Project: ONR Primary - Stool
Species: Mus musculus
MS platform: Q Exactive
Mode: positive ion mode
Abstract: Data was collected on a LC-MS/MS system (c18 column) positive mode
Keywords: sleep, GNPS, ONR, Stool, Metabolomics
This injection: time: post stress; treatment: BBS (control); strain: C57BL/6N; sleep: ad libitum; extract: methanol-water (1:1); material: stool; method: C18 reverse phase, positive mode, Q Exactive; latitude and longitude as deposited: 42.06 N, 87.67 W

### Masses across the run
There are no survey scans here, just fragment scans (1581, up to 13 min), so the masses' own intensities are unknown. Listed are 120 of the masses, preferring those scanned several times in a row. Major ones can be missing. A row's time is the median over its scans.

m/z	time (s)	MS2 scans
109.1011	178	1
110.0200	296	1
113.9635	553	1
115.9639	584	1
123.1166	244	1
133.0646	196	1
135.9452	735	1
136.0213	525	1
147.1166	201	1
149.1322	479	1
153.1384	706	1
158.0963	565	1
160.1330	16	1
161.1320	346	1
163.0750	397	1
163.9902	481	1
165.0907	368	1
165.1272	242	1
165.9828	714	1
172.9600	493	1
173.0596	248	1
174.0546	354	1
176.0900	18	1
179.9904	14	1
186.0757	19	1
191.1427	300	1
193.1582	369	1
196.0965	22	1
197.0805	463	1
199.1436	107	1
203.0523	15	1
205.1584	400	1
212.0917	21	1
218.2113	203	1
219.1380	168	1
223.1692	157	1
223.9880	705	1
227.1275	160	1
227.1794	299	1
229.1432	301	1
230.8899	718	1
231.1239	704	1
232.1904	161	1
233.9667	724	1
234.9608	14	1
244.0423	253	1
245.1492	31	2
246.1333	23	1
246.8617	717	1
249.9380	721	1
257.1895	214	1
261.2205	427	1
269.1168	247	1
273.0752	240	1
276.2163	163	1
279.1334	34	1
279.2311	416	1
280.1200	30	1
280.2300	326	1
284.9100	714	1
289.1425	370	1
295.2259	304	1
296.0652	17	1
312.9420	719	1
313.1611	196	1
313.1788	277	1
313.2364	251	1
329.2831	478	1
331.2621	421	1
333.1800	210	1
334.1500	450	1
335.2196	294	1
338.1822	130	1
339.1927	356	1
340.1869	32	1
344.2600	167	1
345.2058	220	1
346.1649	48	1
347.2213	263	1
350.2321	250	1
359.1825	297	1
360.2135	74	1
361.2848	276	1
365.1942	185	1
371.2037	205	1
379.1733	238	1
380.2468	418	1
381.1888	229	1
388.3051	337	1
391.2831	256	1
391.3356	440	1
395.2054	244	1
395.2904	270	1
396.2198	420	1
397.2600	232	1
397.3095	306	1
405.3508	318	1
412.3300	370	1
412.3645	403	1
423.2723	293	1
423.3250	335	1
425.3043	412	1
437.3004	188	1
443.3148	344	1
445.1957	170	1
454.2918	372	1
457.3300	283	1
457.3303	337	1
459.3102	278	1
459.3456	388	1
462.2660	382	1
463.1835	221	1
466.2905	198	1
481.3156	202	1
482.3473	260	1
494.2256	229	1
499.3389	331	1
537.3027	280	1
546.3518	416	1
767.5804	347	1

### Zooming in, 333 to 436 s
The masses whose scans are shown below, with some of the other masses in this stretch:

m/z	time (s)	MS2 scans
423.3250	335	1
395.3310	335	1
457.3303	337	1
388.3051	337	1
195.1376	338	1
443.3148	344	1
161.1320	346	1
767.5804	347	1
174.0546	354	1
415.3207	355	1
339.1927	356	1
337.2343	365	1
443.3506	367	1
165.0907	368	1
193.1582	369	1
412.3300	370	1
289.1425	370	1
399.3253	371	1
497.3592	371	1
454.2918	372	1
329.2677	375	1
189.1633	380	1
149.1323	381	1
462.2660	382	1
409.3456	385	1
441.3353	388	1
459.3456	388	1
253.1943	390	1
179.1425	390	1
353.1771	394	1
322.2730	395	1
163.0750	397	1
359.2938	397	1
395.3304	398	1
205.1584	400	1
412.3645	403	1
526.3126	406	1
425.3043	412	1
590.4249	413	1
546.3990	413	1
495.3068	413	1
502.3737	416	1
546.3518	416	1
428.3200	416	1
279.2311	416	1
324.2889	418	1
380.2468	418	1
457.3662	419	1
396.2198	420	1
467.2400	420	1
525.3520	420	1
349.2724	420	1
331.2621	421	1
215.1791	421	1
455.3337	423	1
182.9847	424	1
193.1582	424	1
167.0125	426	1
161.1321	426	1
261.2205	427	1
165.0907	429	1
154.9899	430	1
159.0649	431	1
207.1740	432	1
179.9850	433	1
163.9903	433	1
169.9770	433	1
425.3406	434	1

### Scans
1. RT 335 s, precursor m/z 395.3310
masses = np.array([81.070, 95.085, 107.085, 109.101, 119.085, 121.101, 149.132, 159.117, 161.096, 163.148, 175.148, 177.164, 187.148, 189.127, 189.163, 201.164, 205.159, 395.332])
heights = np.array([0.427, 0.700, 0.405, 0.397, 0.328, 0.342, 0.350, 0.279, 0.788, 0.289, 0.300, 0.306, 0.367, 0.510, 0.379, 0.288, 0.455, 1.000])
Ion formula probably C28H43O+.
Assigned peaks: 81.070: C6H9+; 95.085: C7H11+; 107.085: C8H11+; 109.101: C8H13+; 119.085: C9H11+; 121.101: C9H13+; 149.132: C11H17+; 159.117: C12H15+; 161.096: C11H13O+; 163.148: C12H19+; 175.148: C13H19+; 177.164: C13H21+; 187.148: C14H19+; 189.127: C13H17O+; 189.163: C14H21+; 201.164: C15H21+ loss of C13H22O; 205.159: C14H21O+ loss of C14H22; 395.332: C28H43O+ (precursor)

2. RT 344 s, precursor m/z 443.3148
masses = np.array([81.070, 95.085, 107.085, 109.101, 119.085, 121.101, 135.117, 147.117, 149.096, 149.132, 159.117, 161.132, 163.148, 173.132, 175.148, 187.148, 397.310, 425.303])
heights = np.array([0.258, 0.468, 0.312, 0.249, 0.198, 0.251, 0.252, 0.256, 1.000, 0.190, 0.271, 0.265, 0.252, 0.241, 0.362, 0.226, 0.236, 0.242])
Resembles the [M+H]+ spectrum of Enoxolone (CC1(C(=O)O)CCC2(C)CCC3(C)C(=C2C1)CC(=O)C1C2(C)CCC(O)C(C)(C)C2CCC13C, m/z 471.3469); the precursor differs by -C2H4. That gives C28H42O4 ([M+H]+). Treat the relationship as a lead only.
Assigned peaks: 81.070: C6H9+; 95.085: C7H11+; 107.085: C8H11+; 109.101: C8H13+; 119.085: C9H11+; 121.101: C9H13+; 135.117: C10H15+; 147.117: C11H15+; 149.096: C10H13O+; 149.132: C11H17+; 159.117: C12H15+; 161.132: C12H17+; 163.148: C12H19+; 173.132: C13H17+; 175.148: C13H19+; 187.148: C14H19+; 397.310: C27H41O2+ loss of CH2O2; 425.303: C28H41O3+ loss of H2O

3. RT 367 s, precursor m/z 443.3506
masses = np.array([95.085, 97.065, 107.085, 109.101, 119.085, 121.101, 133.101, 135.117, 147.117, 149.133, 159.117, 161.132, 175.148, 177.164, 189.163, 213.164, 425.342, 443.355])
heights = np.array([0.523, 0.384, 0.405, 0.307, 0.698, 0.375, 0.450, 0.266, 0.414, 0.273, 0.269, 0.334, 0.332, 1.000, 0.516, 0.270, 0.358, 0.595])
Level 3: related to the [M+H]+ ion of a known compound, C=C(C)C1CCC2(C(=O)O)CCC3(C)C(CCC4C5(C)CCC(=O)C(C)(C)C5C(O)CC43C)C12, with -CO (-27.9949 Da). That gives C29H46O3 ([M+H]+). Treat the relationship as a lead only.
Assigned peaks: 95.085: C7H11+; 107.085: C8H11+; 109.101: C8H13+; 119.085: C9H11+; 121.101: C9H13+; 133.101: C10H13+; 135.117: C10H15+; 147.117: C11H15+; 149.133: C11H17+; 159.117: C12H15+; 161.132: C12H17+; 175.148: C13H19+; 177.164: C13H21+; 189.163: C14H21+; 213.164: C16H21+; 425.342: C29H45O2+ loss of H2O; 443.355: C29H47O3+ (precursor)

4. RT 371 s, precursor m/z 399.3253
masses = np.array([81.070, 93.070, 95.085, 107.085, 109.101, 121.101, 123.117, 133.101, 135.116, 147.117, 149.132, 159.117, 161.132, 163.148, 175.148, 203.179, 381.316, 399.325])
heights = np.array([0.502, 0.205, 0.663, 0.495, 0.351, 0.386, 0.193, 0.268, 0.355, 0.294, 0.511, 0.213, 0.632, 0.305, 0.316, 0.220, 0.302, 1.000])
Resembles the [M+H-H2O]+ spectrum of 24(S)-hydroxycholesterol (CC(C)C(O)CCC(C)C1CCC2C3CC=C4CC(O)CCC4(C)C3CCC12C, m/z 385.3465); the precursor differs by +O -H2. That gives C27H43O2+. Probably CH2 oxidized to a carbonyl; the site is not known. Treat the relationship as a lead only.
Assigned peaks: 81.070: C6H9+; 93.070: C7H9+; 95.085: C7H11+; 107.085: C8H11+; 109.101: C8H13+; 121.101: C9H13+; 123.117: C9H15+; 133.101: C10H13+; 135.116: C10H15+; 147.117: C11H15+; 149.132: C11H17+; 159.117: C12H15+; 161.132: C12H17+; 163.148: C12H19+; 175.148: C13H19+; 203.179: C15H23+ loss of C12H20O2; 381.316: C27H41O+ loss of H2O; 399.325: C27H43O2+ (precursor)

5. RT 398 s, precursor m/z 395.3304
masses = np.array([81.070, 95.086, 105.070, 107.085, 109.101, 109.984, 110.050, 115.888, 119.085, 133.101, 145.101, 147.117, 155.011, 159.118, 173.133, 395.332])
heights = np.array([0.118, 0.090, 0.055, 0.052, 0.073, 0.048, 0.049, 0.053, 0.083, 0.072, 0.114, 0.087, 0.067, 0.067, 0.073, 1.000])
The ion is C28H43O+.
Assigned peaks: 81.070: C6H9+; 95.086: C7H11+; 105.070: C8H9+; 107.085: C8H11+; 109.101: C8H13+; 119.085: C9H11+; 133.101: C10H13+; 145.101: C11H13+; 147.117: C11H15+; 159.118: C12H15+; 173.133: C13H17+; 395.332: C28H43O+ (precursor)
Possible structures (probability): 1alpha-hydroxyvitamin D2, C=C1C(=CC=C2CCCC3(C)C2CCC3C(C)C=CC(C)C(C)C)CC(O)CC1O as [M+H-H2O]+ 6%; C=C(C)C(=C)C=CC(=C)C1CCC2C3CCC4CC(O)CCC4(C)C3CCC12C as [M+H]+ 4%; CC(C=CC(C)C1CCC2C3=CC=C4CCCCC4(C)C3CCC21C)=C(C)CO as [M+H]+ 4%; something else 86%

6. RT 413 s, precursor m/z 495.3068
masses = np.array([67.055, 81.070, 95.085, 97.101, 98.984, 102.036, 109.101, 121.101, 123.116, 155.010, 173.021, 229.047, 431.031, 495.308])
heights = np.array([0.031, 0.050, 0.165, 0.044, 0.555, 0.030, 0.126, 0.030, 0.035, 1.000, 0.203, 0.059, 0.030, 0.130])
C24H48O8P+; most likely C24H47O8P as [M+H]+. No structure assigned.
Assigned peaks: 81.070: C6H9+; 95.085: C7H11+; 97.101: C7H13+; 98.984: H4O4P+; 109.101: C8H13+; 155.010: C3H8O5P+; 173.021: C3H10O6P+; 229.047: C6H14O7P+; 495.308: C24H48O8P+ (precursor)

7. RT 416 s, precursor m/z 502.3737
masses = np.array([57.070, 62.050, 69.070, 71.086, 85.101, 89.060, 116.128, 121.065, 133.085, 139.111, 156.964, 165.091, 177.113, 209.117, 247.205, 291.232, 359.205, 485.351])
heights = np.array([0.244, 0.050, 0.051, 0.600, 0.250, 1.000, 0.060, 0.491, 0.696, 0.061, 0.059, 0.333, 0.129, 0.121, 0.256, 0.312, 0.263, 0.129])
C27H52NO7+; most likely C27H48O7 as [M+NH4]+. No structure assigned.
Assigned peaks: 57.070: C4H9+; 69.070: C5H9+; 71.086: C5H11+; 85.101: C6H13+; 121.065: C8H9O+; 139.111: C9H15O+; 165.091: C10H13O2+; 209.117: C12H17O3+; 247.205: C17H27O+; 359.205: C18H31O7+ loss of C9H21N
Possible structures for C27H48O7 [M+NH4]+ (probability): CCCCCCC(C)(C)c1ccc(OCCOCCOCCOCCOCCOCCO)cc1 21%; CCCCCCCCCc1ccc(OCCOCCOCCOCCOCCOCCO)cc1 14%; something else 65%

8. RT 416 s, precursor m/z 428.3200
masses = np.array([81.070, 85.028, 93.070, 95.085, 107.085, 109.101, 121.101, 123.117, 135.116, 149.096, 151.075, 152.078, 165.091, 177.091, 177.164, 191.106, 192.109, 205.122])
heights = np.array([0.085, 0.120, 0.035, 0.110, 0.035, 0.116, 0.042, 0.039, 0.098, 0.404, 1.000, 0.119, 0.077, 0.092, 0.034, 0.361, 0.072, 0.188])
By mass alone: 149.096 C10H13O+, 135.116 C10H15+, 109.101 C8H13+, 95.085 C7H11+, 85.028 C4H5O2+, 81.070 C6H9+. Ranked ion formulas (unconfirmed): C24H46NO3S+ 0.09.

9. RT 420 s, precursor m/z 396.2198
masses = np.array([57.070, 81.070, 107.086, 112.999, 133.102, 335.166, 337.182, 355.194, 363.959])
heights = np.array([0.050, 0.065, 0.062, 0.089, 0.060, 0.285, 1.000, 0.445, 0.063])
Formula only (level 4): ion C21H34NO4S+; adduct uncertain.
Assigned peaks: 57.070: C4H9+; 81.070: C6H9+; 107.086: C8H11+; 133.102: C10H13+; 335.166: C19H27O3S+ loss of C2H7NO; 337.182: C19H29O3S+ loss of C2H5NO; 355.194: C19H31O4S+ loss of C2H3N

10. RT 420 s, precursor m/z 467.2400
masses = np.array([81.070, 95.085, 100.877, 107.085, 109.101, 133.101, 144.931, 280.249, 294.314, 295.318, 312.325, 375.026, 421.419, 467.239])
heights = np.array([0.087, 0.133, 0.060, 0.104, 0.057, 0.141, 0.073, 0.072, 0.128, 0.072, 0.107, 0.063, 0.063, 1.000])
Ion formula probably C26H36NaO6+.

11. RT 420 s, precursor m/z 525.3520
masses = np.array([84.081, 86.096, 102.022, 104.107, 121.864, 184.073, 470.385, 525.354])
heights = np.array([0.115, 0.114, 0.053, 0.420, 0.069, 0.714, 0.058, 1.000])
By mass alone: 104.107 C5H14NO+, 86.096 C5H12N+, 84.081 C5H10N+. Commonly read as 104.107 (choline), 84.081 (lysine or pipecolate immonium), though other structures fit.

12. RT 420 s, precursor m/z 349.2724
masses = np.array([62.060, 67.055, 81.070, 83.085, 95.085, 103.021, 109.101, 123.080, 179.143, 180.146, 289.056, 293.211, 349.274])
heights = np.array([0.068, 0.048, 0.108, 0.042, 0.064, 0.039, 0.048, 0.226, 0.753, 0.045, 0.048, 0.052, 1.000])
The ion is C22H37O3+.
Assigned peaks: 67.055: C5H7+; 81.070: C6H9+; 83.085: C6H11+; 95.085: C7H11+; 109.101: C8H13+; 123.080: C8H11O+; 179.143: C12H19O+ loss of C10H18O2; 293.211: C18H29O3+ loss of C4H8; 349.274: C22H37O3+ (precursor)
Possible structures for C22H36O3 [M+H]+ (probability): 12,15-Epoxy-13,14-dimethyleicosa-10,12,14-trienoic acid, CCCCCc1oc(C=CCCCCCCCCC(=O)O)c(C)c1C 42%; something else 58%

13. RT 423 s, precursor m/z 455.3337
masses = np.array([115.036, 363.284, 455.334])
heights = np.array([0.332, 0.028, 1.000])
C24H48NaO6+; most likely C24H48O6 as [M+Na]+. No structure assigned.
Assigned peaks: 115.036: C3H8NaO3+; 455.334: C24H48NaO6+ (precursor)

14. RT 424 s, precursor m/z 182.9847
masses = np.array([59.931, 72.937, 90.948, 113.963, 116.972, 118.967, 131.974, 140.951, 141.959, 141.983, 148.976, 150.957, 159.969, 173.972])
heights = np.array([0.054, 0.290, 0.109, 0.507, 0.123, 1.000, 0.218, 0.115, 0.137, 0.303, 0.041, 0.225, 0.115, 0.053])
Reads as inorganic or metal-containing ion.

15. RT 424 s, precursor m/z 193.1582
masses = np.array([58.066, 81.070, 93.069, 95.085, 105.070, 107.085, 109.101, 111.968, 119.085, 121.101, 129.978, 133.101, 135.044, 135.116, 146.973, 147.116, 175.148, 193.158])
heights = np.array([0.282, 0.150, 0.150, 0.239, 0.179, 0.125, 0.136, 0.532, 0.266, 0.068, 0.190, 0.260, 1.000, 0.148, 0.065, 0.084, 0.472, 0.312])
C13H21O+; most likely C13H20O as [M+H]+. No structure assigned.
Assigned peaks: 81.070: C6H9+ loss of C7H12O; 93.069: C7H9+ loss of C6H12O; 95.085: C7H11+ loss of C6H10O; 105.070: C8H9+ loss of C5H12O; 107.085: C8H11+ loss of C5H10O; 109.101: C8H13+ loss of C5H8O; 119.085: C9H11+ loss of C4H10O; 121.101: C9H13+ loss of C4H8O; 133.101: C10H13+ loss of C3H8O; 135.116: C10H15+ loss of C3H6O; 147.116: C11H15+ loss of C2H6O; 175.148: C13H19+ loss of H2O; 193.158: C13H21O+ (precursor)
Possible structures for C13H20O [M+H]+ (probability): Ionone, CC(=O)C=CC1C(C)=CCCC1(C)C 18%; something else 82%

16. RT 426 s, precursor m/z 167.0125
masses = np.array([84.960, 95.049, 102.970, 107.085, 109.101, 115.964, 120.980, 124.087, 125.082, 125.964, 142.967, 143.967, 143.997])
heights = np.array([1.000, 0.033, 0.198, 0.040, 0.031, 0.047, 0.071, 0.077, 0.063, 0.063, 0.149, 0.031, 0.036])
Reads as inorganic or metal-containing ion.

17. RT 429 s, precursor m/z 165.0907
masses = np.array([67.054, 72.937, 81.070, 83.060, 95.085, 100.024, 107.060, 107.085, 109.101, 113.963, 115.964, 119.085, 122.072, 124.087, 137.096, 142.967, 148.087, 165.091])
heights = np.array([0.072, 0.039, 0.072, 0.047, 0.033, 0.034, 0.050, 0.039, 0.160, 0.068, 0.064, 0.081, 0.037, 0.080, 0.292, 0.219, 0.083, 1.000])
Tentatively Duroquinone, CC1=C(C)C(=O)C(C)=C(C)C1=O (C10H12O2, [M+H]+).
Assigned peaks: 67.054: C5H7+ loss of C5H6O2; 81.070: C6H9+ loss of C4H4O2; 95.085: C7H11+ loss of C3H2O2; 107.085: C8H11+ loss of C2H2O2; 109.101: C8H13+ loss of C2O2; 119.085: C9H11+ loss of CH2O2; 122.072: C8H10O+•; 137.096: C9H13O+ loss of CO; 165.091: C10H13O2+ (precursor)
Possible structures for C10H12O2 [M+H]+ (probability): Duroquinone, CC1=C(C)C(=O)C(C)=C(C)C1=O 61%; CC1=C2CCC(C)C=C2OC1=O 4%; something else 35%

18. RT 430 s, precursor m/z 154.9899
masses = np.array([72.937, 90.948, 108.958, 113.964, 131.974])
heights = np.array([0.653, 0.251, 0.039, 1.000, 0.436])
Reads as inorganic or metal-containing ion.

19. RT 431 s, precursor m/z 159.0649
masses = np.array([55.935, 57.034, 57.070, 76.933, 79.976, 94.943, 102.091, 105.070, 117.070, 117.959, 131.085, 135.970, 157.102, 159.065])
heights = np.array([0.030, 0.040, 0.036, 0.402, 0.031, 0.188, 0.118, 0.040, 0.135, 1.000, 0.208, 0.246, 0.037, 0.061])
Reads as inorganic or metal-containing ion. This scan alone may not settle the call.

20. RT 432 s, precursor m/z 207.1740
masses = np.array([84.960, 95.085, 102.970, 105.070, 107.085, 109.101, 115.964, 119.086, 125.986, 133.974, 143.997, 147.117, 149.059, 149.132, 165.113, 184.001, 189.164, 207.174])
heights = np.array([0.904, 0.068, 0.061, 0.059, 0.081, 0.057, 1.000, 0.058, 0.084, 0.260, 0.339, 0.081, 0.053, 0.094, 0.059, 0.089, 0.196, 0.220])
The ion is C14H23O+. Much of the strong signal is not assigned to this ion.

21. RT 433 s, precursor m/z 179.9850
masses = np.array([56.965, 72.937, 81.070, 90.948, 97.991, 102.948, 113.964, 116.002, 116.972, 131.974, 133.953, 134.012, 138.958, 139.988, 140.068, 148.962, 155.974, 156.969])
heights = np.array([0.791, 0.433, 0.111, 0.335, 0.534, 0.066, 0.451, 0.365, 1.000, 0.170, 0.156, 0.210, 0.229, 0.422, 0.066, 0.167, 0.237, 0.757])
Reads as inorganic or metal-containing ion.

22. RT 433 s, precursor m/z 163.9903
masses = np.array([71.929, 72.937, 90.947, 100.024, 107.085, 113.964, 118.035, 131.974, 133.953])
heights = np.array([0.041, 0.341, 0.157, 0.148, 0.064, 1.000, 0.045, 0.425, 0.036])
Reads as inorganic or metal-containing ion.

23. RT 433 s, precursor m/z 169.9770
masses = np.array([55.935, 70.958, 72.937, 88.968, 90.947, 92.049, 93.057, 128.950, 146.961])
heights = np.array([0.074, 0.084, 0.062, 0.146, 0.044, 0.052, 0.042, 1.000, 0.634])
Reads as inorganic or metal-containing ion.

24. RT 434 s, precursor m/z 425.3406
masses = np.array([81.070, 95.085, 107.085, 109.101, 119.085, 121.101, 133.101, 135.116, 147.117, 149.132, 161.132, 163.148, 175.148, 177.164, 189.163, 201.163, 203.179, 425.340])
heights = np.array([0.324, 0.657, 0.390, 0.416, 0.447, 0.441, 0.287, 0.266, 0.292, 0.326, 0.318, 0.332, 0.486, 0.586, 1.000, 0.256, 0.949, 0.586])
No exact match. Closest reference: Soyaspongenol C, CC1(C)C=CC2(C)CCC3(C)C(=CCC4C5(C)CCC(O)C(C)(CO)C5CCC43C)C2C1 ([M+H]+ 441.3727), shifted by -16.0313 (-CH4). So [M+H]+ of C29H44O2. The link is tentative.
Assigned peaks: 81.070: C6H9+; 95.085: C7H11+; 107.085: C8H11+; 109.101: C8H13+; 119.085: C9H11+; 121.101: C9H13+; 133.101: C10H13+; 135.116: C10H15+; 147.117: C11H15+; 149.132: C11H17+; 161.132: C12H17+; 163.148: C12H19+; 175.148: C13H19+; 177.164: C13H21+; 189.163: C14H21+; 201.163: C15H21+; 203.179: C15H23+; 425.340: C29H45O2+ (precursor)

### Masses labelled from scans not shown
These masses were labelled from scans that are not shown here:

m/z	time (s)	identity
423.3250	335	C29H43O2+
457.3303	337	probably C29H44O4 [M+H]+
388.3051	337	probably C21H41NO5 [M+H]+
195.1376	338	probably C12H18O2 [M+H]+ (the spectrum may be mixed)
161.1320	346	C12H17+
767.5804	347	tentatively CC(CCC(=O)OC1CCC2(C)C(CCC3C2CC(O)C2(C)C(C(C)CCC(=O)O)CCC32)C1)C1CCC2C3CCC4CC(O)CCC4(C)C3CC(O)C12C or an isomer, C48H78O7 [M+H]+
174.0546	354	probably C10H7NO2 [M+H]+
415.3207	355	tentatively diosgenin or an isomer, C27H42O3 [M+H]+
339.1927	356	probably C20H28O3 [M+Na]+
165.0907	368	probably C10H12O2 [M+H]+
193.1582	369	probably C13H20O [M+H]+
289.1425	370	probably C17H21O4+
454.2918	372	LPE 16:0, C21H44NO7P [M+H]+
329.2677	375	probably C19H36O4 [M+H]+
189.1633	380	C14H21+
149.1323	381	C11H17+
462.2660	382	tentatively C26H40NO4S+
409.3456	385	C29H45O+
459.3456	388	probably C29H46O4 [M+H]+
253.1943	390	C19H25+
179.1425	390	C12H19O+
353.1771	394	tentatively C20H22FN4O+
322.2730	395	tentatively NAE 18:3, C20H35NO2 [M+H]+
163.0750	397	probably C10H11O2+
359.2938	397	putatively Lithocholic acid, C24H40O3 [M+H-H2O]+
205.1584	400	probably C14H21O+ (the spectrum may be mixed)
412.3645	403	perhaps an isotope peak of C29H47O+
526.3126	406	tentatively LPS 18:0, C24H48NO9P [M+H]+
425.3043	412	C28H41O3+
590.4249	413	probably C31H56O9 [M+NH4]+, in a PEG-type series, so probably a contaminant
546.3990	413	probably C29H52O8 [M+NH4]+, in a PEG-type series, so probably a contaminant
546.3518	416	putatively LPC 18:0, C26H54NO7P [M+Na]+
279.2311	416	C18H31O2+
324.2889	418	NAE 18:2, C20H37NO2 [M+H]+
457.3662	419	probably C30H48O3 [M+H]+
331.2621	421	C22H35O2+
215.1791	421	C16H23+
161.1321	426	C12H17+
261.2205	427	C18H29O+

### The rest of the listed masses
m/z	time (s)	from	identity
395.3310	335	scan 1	tentatively C28H43O+
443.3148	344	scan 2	probably C28H42O4 [M+H]+
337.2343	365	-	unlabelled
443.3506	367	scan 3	probably C29H46O3 [M+H]+
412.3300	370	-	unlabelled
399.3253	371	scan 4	C27H43O2+
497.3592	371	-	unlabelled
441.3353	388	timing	probably [M+H-H2O]+ of the molecule that gives 459.3456 (C29H46O4)
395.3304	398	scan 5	C28H43O+
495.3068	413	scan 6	probably C24H47O8P [M+H]+
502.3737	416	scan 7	probably C27H48O7 [M+NH4]+, in a PEG-type series, so probably a contaminant
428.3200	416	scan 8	unlabelled
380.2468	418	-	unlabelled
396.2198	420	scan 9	C21H34NO4S+
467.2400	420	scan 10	tentatively C26H36NaO6+
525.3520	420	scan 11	unlabelled
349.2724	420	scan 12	C22H37O3+
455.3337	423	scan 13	probably C24H48O6 [M+Na]+
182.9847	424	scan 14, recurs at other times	probably an inorganic or metal-containing ion (perhaps background, or a peak's tail)
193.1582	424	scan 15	probably C13H20O [M+H]+
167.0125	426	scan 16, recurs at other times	probably an inorganic or metal-containing ion (perhaps background, or a peak's tail)
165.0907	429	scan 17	tentatively Duroquinone, C10H12O2 [M+H]+
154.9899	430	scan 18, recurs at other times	probably an inorganic or metal-containing ion (perhaps background, or a peak's tail)
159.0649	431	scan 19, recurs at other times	probably an inorganic or metal-containing ion (perhaps background, or a peak's tail)
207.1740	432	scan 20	probably C14H23O+ (the spectrum may be mixed)
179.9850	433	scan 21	probably an inorganic or metal-containing ion
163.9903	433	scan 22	probably an inorganic or metal-containing ion
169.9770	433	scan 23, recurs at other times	probably an inorganic or metal-containing ion (perhaps background, or a peak's tail)
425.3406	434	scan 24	probably C29H44O2 [M+H]+

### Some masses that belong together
- At 388 s, 2 masses probably come from one molecule, C29H46O4: 459.3456 [M+H]+ and 441.3353 [M+H-H2O]+.